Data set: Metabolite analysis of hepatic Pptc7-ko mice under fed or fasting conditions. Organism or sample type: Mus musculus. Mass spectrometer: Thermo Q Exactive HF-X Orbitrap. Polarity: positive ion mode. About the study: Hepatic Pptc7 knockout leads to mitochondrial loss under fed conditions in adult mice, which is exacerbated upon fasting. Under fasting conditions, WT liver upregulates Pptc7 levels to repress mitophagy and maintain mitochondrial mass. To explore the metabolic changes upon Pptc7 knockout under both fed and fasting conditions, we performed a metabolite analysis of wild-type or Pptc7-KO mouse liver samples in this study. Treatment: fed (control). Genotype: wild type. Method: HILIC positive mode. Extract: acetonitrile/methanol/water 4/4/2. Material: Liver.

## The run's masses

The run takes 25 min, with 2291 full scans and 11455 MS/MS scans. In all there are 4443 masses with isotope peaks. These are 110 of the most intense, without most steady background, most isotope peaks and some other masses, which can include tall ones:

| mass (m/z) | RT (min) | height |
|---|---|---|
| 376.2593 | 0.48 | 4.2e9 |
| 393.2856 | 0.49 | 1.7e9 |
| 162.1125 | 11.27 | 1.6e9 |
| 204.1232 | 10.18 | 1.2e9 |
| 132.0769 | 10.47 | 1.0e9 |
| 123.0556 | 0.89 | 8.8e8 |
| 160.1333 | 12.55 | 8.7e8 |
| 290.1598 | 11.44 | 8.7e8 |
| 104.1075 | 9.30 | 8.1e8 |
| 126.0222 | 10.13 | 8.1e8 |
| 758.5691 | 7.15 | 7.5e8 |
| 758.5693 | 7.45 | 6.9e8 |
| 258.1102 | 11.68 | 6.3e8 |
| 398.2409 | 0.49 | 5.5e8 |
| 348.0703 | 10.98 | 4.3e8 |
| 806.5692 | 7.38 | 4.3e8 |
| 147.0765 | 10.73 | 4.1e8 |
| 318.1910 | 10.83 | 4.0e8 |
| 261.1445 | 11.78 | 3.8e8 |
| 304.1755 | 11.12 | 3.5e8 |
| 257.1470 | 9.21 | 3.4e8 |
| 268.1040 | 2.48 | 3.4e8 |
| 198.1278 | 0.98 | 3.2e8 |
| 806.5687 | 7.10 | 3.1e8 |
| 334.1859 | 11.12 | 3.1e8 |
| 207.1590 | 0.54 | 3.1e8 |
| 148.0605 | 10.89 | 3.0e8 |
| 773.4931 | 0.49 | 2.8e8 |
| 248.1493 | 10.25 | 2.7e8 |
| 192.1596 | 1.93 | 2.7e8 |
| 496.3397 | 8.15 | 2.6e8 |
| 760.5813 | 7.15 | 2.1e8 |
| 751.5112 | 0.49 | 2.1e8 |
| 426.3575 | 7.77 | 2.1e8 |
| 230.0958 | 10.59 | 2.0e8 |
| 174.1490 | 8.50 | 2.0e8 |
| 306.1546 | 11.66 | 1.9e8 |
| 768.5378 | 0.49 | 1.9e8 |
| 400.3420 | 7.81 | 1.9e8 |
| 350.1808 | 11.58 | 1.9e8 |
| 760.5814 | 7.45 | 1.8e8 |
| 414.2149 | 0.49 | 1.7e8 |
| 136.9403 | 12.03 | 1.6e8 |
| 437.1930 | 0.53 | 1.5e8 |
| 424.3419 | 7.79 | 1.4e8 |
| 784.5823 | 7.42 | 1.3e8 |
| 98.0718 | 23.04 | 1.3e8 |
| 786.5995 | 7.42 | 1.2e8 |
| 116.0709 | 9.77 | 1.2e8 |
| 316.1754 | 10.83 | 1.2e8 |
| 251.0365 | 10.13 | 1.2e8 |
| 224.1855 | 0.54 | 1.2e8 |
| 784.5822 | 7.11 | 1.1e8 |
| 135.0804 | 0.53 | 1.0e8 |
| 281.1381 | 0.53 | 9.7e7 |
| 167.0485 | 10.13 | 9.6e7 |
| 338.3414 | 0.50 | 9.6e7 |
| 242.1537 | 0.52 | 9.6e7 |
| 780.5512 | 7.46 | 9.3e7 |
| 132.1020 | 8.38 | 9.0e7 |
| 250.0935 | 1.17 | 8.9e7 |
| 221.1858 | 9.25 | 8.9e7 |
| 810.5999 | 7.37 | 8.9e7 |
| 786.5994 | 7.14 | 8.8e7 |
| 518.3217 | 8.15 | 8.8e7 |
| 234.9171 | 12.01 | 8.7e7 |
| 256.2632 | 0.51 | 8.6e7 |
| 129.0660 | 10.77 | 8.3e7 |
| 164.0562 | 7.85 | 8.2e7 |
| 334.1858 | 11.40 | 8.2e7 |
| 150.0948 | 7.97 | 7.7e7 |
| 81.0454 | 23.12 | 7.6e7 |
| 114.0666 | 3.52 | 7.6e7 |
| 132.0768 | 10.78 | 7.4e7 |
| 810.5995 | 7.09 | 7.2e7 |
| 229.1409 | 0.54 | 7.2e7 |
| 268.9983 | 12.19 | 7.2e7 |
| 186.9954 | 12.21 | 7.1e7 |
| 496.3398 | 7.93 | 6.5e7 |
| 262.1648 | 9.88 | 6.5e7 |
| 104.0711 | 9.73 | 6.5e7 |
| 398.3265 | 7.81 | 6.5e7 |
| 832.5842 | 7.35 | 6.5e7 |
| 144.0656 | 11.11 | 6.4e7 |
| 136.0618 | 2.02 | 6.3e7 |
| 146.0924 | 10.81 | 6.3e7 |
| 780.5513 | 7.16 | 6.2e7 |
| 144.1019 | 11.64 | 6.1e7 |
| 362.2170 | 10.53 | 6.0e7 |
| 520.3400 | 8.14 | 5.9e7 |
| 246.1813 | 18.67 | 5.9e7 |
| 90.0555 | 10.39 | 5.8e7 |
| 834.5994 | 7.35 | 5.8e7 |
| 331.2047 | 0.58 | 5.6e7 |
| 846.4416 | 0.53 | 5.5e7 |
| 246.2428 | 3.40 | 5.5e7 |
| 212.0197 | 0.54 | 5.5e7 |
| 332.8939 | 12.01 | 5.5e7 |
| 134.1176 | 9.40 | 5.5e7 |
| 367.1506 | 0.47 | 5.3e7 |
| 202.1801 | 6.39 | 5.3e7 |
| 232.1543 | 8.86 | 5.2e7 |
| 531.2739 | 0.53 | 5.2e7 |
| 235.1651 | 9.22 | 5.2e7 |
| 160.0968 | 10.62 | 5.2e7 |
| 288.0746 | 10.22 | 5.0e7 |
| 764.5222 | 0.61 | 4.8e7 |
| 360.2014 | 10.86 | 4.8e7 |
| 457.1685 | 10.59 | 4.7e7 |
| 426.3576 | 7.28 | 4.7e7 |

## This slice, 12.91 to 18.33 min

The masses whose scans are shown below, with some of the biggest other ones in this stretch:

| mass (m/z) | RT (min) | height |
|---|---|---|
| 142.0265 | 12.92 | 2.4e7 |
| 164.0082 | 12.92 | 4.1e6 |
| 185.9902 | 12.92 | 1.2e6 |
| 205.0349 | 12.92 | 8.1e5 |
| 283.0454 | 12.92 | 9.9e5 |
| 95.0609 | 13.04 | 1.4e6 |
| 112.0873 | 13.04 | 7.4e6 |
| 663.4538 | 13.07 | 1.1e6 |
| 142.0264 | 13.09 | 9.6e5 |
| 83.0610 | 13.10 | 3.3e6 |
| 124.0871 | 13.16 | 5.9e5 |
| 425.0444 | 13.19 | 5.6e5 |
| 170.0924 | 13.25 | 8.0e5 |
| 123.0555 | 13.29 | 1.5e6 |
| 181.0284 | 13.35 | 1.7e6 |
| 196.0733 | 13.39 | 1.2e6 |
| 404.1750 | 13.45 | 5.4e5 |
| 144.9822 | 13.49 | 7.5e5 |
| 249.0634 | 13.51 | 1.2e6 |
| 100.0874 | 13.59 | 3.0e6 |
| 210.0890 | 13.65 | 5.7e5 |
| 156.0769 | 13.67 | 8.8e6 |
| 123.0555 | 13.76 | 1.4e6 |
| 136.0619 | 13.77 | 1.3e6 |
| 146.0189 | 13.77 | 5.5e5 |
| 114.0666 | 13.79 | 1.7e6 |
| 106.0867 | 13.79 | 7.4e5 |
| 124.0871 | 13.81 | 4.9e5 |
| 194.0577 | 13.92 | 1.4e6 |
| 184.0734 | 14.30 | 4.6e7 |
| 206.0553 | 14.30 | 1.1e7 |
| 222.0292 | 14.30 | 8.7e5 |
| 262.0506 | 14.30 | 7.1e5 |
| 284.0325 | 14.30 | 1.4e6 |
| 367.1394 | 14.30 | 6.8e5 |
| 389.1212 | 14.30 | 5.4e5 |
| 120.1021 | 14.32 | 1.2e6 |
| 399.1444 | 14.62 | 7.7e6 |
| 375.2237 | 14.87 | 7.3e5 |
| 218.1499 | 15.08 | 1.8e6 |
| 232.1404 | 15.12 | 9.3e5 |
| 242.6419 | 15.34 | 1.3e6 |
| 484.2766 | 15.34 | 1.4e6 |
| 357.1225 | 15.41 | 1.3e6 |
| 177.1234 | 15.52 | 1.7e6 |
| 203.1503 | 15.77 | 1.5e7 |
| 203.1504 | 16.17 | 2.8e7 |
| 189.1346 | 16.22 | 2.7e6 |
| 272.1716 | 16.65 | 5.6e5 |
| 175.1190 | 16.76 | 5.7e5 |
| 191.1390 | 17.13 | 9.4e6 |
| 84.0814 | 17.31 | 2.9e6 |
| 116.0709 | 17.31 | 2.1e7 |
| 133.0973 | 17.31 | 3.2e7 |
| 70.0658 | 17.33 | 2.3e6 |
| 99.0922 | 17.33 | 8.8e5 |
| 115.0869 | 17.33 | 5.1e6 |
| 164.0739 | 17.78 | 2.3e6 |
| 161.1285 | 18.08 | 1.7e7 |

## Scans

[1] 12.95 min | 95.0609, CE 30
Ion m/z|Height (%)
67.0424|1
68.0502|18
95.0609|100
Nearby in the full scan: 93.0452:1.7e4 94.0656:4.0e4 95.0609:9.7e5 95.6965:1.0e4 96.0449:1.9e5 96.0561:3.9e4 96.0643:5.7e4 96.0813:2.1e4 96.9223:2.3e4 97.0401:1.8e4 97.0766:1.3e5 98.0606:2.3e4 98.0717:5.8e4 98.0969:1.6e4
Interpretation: C5H7N2+; most likely C5H6N2 as [M+H]+. No structure assigned. Estimated probability 0.86.
Ranked candidates for C5H6N2 [M+H]+:
  1-Vinylimidazole, C=Cn1ccnc1 0.13
  3-Pyridinamine, Nc1cccnc1 0.04
  not listed 0.83
Fragment ions:
  68.0502 C4H6N+ loss of HCN
  95.0609 C5H7N2+ (precursor)

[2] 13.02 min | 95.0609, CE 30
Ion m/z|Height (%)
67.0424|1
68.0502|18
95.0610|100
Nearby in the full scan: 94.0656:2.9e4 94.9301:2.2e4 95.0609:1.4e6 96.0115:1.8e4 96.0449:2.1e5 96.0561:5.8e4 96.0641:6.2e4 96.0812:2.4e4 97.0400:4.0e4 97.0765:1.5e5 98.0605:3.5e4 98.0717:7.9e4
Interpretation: C5H7N2+; most likely C5H6N2 as [M+H]+. No structure assigned. Estimated probability 0.86.
Ranked candidates for C5H6N2 [M+H]+:
  1-Vinylimidazole, C=Cn1ccnc1 0.13
  3-Pyridinamine, Nc1cccnc1 0.04
  not listed 0.83
Fragment ions:
  68.0502 C4H6N+ loss of HCN
  95.0610 C5H7N2+ (precursor)

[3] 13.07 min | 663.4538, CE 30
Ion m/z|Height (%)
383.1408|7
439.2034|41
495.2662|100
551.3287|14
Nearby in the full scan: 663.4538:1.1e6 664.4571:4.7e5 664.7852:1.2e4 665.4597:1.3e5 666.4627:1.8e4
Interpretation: [M+H]+ of C42H63O4P; probably Tris(2,4-di-tert-butylphenyl)phosphate, CC(C)(C)c1ccc(OP(=O)(Oc2ccc(C(C)(C)C)cc2C(C)(C)C)Oc2ccc(C(C)(C)C)cc2C(C)(C)C)c(C(C)(C)C)c1 or a near isomer. Estimated probability 0.83. Class: Organic phosphoric acids and derivatives.
Ranked candidates for C42H63O4P [M+H]+:
  Tris(2,4-di-tert-butylphenyl)phosphate, CC(C)(C)c1ccc(OP(=O)(Oc2ccc(C(C)(C)C)cc2C(C)(C)C)Oc2ccc(C(C)(C)C)cc2C(C)(C)C)c(C(C)(C)C)c1 0.43
  tris(3,5-ditert-butylphenyl) phosphate, CC(C)(C)c1cc(OP(=O)(Oc2cc(C(C)(C)C)cc(C(C)(C)C)c2)Oc2cc(C(C)(C)C)cc(C(C)(C)C)c2)cc(C(C)(C)C)c1 0.03
  not listed 0.54
Fragment ions:
  383.1408 C22H24O4P+
  439.2034 C26H32O4P+
  495.2662 C30H40O4P+ loss of C12H24
  551.3287 C34H48O4P+ loss of C8H16

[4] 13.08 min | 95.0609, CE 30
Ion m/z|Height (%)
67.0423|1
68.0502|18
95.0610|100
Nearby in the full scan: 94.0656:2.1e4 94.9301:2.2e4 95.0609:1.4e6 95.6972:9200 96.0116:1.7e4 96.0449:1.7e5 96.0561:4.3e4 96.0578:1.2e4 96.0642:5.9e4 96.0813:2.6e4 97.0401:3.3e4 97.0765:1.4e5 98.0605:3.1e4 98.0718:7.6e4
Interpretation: C5H7N2+; most likely C5H6N2 as [M+H]+. No structure assigned. Estimated probability 0.86.
Ranked candidates for C5H6N2 [M+H]+:
  1-Vinylimidazole, C=Cn1ccnc1 0.13
  3-Pyridinamine, Nc1cccnc1 0.04
  not listed 0.83
Fragment ions:
  68.0502 C4H6N+ loss of HCN
  95.0610 C5H7N2+ (precursor)

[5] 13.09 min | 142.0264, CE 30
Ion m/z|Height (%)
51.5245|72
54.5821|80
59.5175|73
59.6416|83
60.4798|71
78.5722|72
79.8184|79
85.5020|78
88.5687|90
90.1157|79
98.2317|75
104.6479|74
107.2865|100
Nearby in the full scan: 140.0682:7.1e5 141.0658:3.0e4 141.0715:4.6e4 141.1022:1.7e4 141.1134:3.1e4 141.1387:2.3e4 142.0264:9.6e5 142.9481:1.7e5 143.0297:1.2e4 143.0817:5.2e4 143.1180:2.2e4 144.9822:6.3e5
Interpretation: Ion formula probably C2H9NO4P+. A better scan would help confirm this. Some main peaks are unassigned, so the spectrum may be mixed.

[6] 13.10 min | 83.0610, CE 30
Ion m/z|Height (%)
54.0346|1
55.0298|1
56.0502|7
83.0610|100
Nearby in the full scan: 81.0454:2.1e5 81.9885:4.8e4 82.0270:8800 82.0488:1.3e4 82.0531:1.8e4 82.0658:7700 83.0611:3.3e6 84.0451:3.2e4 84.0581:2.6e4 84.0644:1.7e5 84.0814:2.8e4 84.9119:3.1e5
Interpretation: Ion formula probably C4H7N2+. Estimated probability 0.83. Class: Azoles.
Ranked candidates for C4H6N2 [M+H]+:
  Fomepizole, Cc1cn[nH]c1 0.32
  4-methylimidazole, Cc1cnc[nH]1 0.12
  1-Methylimidazole, Cn1ccnc1 0.04
  2-Methylimidazole, Cc1ncc[nH]1 0.04
  not listed 0.48
Fragment ions:
  54.0346 C3H4N+ loss of CH3N
  55.0298 C2H3N2+ loss of C2H4
  56.0502 C3H6N+ loss of HCN
  83.0610 C4H7N2+ (precursor)

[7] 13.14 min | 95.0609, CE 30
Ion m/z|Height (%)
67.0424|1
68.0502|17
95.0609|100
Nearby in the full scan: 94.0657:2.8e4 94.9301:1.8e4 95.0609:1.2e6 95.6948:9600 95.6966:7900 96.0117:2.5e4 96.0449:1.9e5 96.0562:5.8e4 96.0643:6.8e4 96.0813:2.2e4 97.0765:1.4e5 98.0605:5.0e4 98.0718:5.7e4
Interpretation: C5H7N2+; most likely C5H6N2 as [M+H]+. No structure assigned. Estimated probability 0.86.
Ranked candidates for C5H6N2 [M+H]+:
  1-Vinylimidazole, C=Cn1ccnc1 0.13
  3-Pyridinamine, Nc1cccnc1 0.04
  not listed 0.83
Fragment ions:
  68.0502 C4H6N+ loss of HCN
  95.0609 C5H7N2+ (precursor)

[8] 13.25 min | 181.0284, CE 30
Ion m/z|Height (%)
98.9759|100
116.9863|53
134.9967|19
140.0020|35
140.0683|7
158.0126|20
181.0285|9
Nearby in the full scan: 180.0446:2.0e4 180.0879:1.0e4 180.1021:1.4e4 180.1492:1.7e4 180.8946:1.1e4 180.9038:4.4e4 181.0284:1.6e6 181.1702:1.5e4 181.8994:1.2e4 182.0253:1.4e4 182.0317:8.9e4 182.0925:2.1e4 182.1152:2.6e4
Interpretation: Likely calcium adduct ion: CaC6H9N2O2+. Estimated probability 0.89.

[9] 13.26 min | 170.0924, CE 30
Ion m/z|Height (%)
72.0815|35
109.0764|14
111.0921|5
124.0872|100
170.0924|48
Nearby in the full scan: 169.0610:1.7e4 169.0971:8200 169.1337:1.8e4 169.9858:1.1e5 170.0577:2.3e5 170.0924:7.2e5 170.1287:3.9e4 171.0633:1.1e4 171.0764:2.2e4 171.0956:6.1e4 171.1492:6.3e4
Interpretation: [M+H]+ of C7H11N3O2; probably 1-Methyl-L-histidine, Cn1cnc(CC(N)C(=O)O)c1 or a near isomer. Estimated probability 0.74. Class: Carboxylic acids and derivatives.
Ranked candidates for C7H11N3O2 [M+H]+:
  1-Methyl-L-histidine, Cn1cnc(CC(N)C(=O)O)c1 0.39
  3-methylhistidine, Cn1cncc1CC(N)C(=O)O 0.04
  not listed 0.57
Fragment ions:
  72.0815 C4H10N+ loss of C3H2N2O2
  109.0764 C6H9N2+ loss of CH3NO2
  111.0921 C6H11N2+ loss of CHNO2
  124.0872 C6H10N3+ loss of CH2O2
  170.0924 C7H12N3O2+ (precursor)

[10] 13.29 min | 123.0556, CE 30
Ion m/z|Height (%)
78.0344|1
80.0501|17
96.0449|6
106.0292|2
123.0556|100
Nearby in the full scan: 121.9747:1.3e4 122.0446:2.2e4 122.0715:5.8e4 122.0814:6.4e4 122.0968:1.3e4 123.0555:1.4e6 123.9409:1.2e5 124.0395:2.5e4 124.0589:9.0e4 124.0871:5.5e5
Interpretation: [M+H]+ of C6H6N2O; best candidate, uncertain: Nicotinamide, NC(=O)c1cccnc1. Estimated probability 0.65. Class: Pyridines and derivatives.
Ranked candidates for C6H6N2O [M+H]+:
  Nicotinamide, NC(=O)c1cccnc1 0.65
  not listed 0.35
Fragment ions:
  78.0344 C5H4N+ loss of CH3NO
  80.0501 C5H6N+ loss of HNCO
  96.0449 C5H6NO+ loss of HCN
  106.0292 C6H4NO+ loss of NH3
  123.0556 C6H7N2O+ (precursor)

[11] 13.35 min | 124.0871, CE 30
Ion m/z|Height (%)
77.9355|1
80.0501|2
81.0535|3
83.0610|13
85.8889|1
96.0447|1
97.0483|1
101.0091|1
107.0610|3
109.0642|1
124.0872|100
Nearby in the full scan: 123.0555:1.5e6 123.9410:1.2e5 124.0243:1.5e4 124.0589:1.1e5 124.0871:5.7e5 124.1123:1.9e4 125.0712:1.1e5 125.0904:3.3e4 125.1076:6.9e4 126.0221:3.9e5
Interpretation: Ion formula probably C6H10N3+. Possibly formed in the source. Estimated probability 0.77.
Fragment ions:
  80.0501 C5H6N+ loss of CH4N2
  83.0610 C4H7N2+ loss of C2H3N
  107.0610 C6H7N2+ loss of NH3
  124.0872 C6H10N3+ (precursor)

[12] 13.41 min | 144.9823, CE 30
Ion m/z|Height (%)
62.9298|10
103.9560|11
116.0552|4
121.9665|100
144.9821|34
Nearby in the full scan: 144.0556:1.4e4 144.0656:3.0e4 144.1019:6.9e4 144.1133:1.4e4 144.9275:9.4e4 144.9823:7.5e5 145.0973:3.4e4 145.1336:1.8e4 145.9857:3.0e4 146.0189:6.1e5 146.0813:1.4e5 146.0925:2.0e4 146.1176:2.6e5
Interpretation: Likely inorganic or metal-containing ion. Estimated probability 0.80.

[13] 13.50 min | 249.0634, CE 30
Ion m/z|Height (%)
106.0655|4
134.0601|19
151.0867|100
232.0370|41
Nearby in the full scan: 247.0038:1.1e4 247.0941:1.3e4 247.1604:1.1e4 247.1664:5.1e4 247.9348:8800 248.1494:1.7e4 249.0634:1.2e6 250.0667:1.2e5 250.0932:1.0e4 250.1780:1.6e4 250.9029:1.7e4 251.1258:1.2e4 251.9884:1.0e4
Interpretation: Likely pyridoxamine phosphate, Cc1ncc(COP(=O)(O)O)c(CN)c1O (C8H13N2O5P, [M+H]+). Estimated probability 0.77.
Ranked candidates for C8H13N2O5P [M+H]+:
  pyridoxamine phosphate, Cc1ncc(COP(=O)(O)O)c(CN)c1O 0.77
  not listed 0.23
Fragment ions:
  134.0601 C8H8NO+
  151.0867 C8H11N2O+ loss of H3PO4
  232.0370 C8H11NO5P+ loss of NH3

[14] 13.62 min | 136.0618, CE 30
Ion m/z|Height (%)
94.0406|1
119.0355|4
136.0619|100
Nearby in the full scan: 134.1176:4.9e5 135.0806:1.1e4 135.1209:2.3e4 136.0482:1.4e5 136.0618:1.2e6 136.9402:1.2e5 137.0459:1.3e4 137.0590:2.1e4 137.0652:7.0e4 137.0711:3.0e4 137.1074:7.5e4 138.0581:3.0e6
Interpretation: The ion is C5H6N5+. Estimated probability 1.00.
Fragment ions:
  94.0406 C4H4N3+ loss of CH2N2
  119.0355 C5H3N4+ loss of NH3
  136.0619 C5H6N5+ (precursor)

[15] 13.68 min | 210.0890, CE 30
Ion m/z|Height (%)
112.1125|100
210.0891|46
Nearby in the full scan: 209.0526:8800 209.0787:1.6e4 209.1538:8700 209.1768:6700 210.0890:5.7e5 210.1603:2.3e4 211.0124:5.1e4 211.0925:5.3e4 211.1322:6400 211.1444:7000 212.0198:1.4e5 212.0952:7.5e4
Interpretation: Tentatively 2-(cyclopentylamino)ethyl dihydrogen phosphate, O=P(O)(O)OCCNC1CCCC1 or a related isomer (C7H16NO4P, [M+H]+). Estimated probability 0.61. Class: Organic phosphoric acids and derivatives.
Ranked candidates for C7H16NO4P [M+H]+:
  2-(cyclopentylamino)ethyl dihydrogen phosphate, O=P(O)(O)OCCNC1CCCC1 0.19
  not listed 0.81
Fragment ions:
  112.1125 C7H14N+ loss of H3PO4
  210.0891 C7H17NO4P+ (precursor)

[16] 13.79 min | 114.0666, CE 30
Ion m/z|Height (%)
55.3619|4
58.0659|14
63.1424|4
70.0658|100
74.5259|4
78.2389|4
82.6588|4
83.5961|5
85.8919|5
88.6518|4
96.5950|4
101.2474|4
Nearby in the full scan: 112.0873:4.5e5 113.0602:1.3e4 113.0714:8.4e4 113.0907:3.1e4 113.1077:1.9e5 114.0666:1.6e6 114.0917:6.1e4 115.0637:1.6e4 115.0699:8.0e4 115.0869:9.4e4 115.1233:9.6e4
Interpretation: Ion formula probably C4H8N3O+.

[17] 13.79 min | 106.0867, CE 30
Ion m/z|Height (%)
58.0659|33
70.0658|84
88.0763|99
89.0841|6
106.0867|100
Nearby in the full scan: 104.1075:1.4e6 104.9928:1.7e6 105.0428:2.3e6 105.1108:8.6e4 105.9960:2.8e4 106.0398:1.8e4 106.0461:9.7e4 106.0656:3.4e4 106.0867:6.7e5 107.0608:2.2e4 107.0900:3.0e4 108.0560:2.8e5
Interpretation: [M+H]+ of C4H11NO2; best candidate, uncertain: Diethanolamine, OCCNCCO. Estimated probability 0.62.
Ranked candidates for C4H11NO2 [M+H]+:
  Diethanolamine, OCCNCCO 0.62
  not listed 0.38
Fragment ions:
  58.0659 C3H8N+ loss of CH4O2
  70.0658 C4H8N+ loss of 2 H2O
  88.0763 C4H10NO+ loss of H2O
  106.0867 C4H12NO2+ (precursor)

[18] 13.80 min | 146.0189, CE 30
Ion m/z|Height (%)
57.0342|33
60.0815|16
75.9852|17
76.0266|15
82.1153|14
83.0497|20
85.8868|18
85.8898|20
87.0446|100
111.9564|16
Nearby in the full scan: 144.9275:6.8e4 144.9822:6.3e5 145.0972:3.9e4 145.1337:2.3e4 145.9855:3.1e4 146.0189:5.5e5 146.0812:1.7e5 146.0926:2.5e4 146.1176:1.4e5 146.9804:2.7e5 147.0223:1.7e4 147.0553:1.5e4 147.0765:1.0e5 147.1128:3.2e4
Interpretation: Unassigned.

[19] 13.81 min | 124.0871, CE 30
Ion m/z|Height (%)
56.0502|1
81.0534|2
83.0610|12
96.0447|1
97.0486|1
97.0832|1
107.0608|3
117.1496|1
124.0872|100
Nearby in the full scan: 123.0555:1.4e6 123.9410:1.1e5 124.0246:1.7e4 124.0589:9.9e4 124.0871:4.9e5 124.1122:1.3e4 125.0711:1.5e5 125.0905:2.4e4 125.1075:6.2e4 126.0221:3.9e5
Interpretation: Ion formula probably C6H10N3+. Possibly formed in the source. Estimated probability 0.86.
Fragment ions:
  56.0502 C3H6N+ loss of C3H4N2
  83.0610 C4H7N2+ loss of C2H3N
  107.0608 C6H7N2+ loss of NH3
  124.0872 C6H10N3+ (precursor)

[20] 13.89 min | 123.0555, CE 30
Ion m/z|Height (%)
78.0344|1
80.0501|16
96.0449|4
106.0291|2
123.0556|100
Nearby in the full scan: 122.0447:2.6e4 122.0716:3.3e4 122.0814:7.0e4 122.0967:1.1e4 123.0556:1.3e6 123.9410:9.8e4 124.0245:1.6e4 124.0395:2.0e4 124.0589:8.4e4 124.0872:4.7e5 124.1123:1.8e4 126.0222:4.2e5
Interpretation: [M+H]+ of C6H6N2O; best candidate, uncertain: Nicotinamide, NC(=O)c1cccnc1. Estimated probability 0.65. Class: Pyridines and derivatives.
Ranked candidates for C6H6N2O [M+H]+:
  Nicotinamide, NC(=O)c1cccnc1 0.65
  not listed 0.35
Fragment ions:
  78.0344 C5H4N+ loss of CH3NO
  80.0501 C5H6N+ loss of HNCO
  96.0449 C5H6NO+ loss of HCN
  106.0291 C6H4NO+ loss of NH3
  123.0556 C6H7N2O+ (precursor)

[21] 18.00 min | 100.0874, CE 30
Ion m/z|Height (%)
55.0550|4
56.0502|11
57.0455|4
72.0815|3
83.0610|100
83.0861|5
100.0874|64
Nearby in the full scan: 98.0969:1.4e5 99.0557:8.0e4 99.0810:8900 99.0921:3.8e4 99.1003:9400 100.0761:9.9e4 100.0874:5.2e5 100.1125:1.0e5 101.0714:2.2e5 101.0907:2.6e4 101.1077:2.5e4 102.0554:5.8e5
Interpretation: Precursor loses NH3 to 83.0610. Low-mass fragments fit 83.0861 C6H11+, 83.0610 C4H7N2+.

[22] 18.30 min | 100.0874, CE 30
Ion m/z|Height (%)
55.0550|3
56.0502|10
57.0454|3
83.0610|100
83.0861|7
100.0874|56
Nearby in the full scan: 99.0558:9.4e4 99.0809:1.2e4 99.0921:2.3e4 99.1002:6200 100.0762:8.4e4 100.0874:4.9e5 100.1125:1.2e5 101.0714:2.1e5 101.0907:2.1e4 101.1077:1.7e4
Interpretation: Precursor loses NH3 to 83.0610. Low-mass fragments fit 83.0861 C6H11+, 83.0610 C4H7N2+.

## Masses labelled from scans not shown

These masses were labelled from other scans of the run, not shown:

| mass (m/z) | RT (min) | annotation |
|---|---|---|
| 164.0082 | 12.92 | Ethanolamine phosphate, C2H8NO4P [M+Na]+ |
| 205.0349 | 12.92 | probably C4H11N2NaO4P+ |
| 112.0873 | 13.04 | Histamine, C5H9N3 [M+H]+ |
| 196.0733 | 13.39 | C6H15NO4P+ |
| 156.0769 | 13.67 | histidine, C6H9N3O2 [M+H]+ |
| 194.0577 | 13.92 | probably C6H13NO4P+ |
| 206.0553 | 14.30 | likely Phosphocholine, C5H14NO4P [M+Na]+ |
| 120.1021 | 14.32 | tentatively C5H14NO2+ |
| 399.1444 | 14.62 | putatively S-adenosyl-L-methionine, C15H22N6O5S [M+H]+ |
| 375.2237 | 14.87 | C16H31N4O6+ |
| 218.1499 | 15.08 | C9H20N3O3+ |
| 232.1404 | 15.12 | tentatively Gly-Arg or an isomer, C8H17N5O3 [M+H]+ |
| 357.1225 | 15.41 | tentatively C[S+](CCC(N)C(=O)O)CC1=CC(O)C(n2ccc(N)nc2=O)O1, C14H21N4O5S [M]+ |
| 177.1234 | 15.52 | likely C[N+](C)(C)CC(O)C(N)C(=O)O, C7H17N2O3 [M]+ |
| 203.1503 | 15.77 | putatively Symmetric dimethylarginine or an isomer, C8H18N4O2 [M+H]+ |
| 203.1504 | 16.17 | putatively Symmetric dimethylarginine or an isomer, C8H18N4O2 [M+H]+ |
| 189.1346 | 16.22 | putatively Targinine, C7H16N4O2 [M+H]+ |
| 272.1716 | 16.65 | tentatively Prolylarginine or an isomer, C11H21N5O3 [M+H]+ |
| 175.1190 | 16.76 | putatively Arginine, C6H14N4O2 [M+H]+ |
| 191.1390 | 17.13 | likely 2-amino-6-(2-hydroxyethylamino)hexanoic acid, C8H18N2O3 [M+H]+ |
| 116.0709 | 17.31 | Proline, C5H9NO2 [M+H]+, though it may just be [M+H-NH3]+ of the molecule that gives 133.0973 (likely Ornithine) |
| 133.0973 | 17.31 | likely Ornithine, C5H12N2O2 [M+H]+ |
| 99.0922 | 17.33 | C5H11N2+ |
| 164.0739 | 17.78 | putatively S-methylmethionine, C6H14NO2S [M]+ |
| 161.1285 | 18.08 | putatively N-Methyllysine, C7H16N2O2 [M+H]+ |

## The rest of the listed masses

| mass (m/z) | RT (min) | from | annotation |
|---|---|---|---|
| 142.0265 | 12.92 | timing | probably [M+H]+ of the molecule that gives 164.0082 (Ethanolamine phosphate) |
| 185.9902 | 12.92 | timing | probably [M+2Na-H]+ of the molecule that gives 164.0082 (Ethanolamine phosphate) |
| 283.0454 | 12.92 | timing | probably [2M+H]+ of the molecule that gives 164.0082 (Ethanolamine phosphate) |
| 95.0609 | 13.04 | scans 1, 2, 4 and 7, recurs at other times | probably C5H6N2 [M+H]+ (perhaps background, or a peak's tail) |
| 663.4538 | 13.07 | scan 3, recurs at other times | likely Tris(2,4-di-tert-butylphenyl)phosphate or an isomer, C42H63O4P [M+H]+, usually a lab contaminant (perhaps background, or a peak's tail) |
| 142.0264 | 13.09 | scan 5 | tentatively C2H9NO4P+ (the spectrum may be mixed) |
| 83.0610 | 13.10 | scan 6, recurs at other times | tentatively C4H7N2+ (perhaps background, or a peak's tail) |
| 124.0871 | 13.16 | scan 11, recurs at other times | tentatively C6H10N3+ (perhaps background, or a peak's tail) |
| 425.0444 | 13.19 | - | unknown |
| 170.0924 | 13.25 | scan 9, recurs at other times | likely 1-Methyl-L-histidine or an isomer, C7H11N3O2 [M+H]+ (perhaps background, or a peak's tail) |
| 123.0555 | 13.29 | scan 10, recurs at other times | tentatively Nicotinamide, C6H6N2O [M+H]+ (perhaps background, or a peak's tail) |
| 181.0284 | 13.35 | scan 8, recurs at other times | probably a calcium adduct ion (perhaps background, or a peak's tail) |
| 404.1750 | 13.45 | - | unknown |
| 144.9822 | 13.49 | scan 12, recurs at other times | probably an inorganic or metal-containing ion (perhaps background, or a peak's tail) |
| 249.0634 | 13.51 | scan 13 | likely pyridoxamine phosphate, C8H13N2O5P [M+H]+ |
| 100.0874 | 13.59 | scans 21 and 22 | unknown |
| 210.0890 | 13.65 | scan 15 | tentatively 2-(cyclopentylamino)ethyl dihydrogen phosphate or an isomer, C7H16NO4P [M+H]+ |
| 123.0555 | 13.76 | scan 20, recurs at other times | tentatively Nicotinamide, C6H6N2O [M+H]+ (perhaps background, or a peak's tail) |
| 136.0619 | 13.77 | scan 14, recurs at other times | C5H6N5+ (perhaps background, or a peak's tail) |
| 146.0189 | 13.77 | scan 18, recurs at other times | unknown (perhaps background, or a peak's tail) |
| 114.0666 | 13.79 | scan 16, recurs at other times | tentatively C4H8N3O+ (perhaps background, or a peak's tail) |
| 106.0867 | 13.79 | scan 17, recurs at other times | tentatively Diethanolamine, C4H11NO2 [M+H]+, usually a lab contaminant (perhaps background, or a peak's tail) |
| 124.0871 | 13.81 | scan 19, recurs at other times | tentatively C6H10N3+ (perhaps background, or a peak's tail) |
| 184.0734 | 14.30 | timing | probably [M+H]+ of the molecule that gives 206.0553 (likely Phosphocholine) |
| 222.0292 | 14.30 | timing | probably [M+K]+ of the molecule that gives 206.0553 (likely Phosphocholine) |
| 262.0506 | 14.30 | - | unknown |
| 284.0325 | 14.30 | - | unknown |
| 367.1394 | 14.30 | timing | probably [2M+H]+ of the molecule that gives 206.0553 (likely Phosphocholine) |
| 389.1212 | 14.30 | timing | probably [2M+Na]+ of the molecule that gives 206.0553 (likely Phosphocholine) |
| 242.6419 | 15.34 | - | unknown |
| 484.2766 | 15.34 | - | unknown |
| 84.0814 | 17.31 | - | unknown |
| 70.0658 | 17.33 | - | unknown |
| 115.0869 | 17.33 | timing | probably [M+H-H2O]+ of the molecule that gives 133.0973 (likely Ornithine) |

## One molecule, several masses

- At 12.92 min, 4 masses probably come from one molecule, Ethanolamine phosphate (C2H8NO4P): 164.0082 [M+Na]+, 142.0265 [M+H]+, 185.9902 [M+2Na-H]+ and 283.0454 [2M+H]+.
- At 14.30 min, 5 masses probably come from one molecule, likely Phosphocholine (C5H14NO4P): 206.0553 [M+Na]+, 184.0734 [M+H]+, 222.0292 [M+K]+, 367.1394 [2M+H]+ and 389.1212 [2M+Na]+.
- At 17.31 min, 2 masses probably come from one molecule, likely Ornithine (C5H12N2O2): 133.0973 [M+H]+ and 115.0869 [M+H-H2O]+.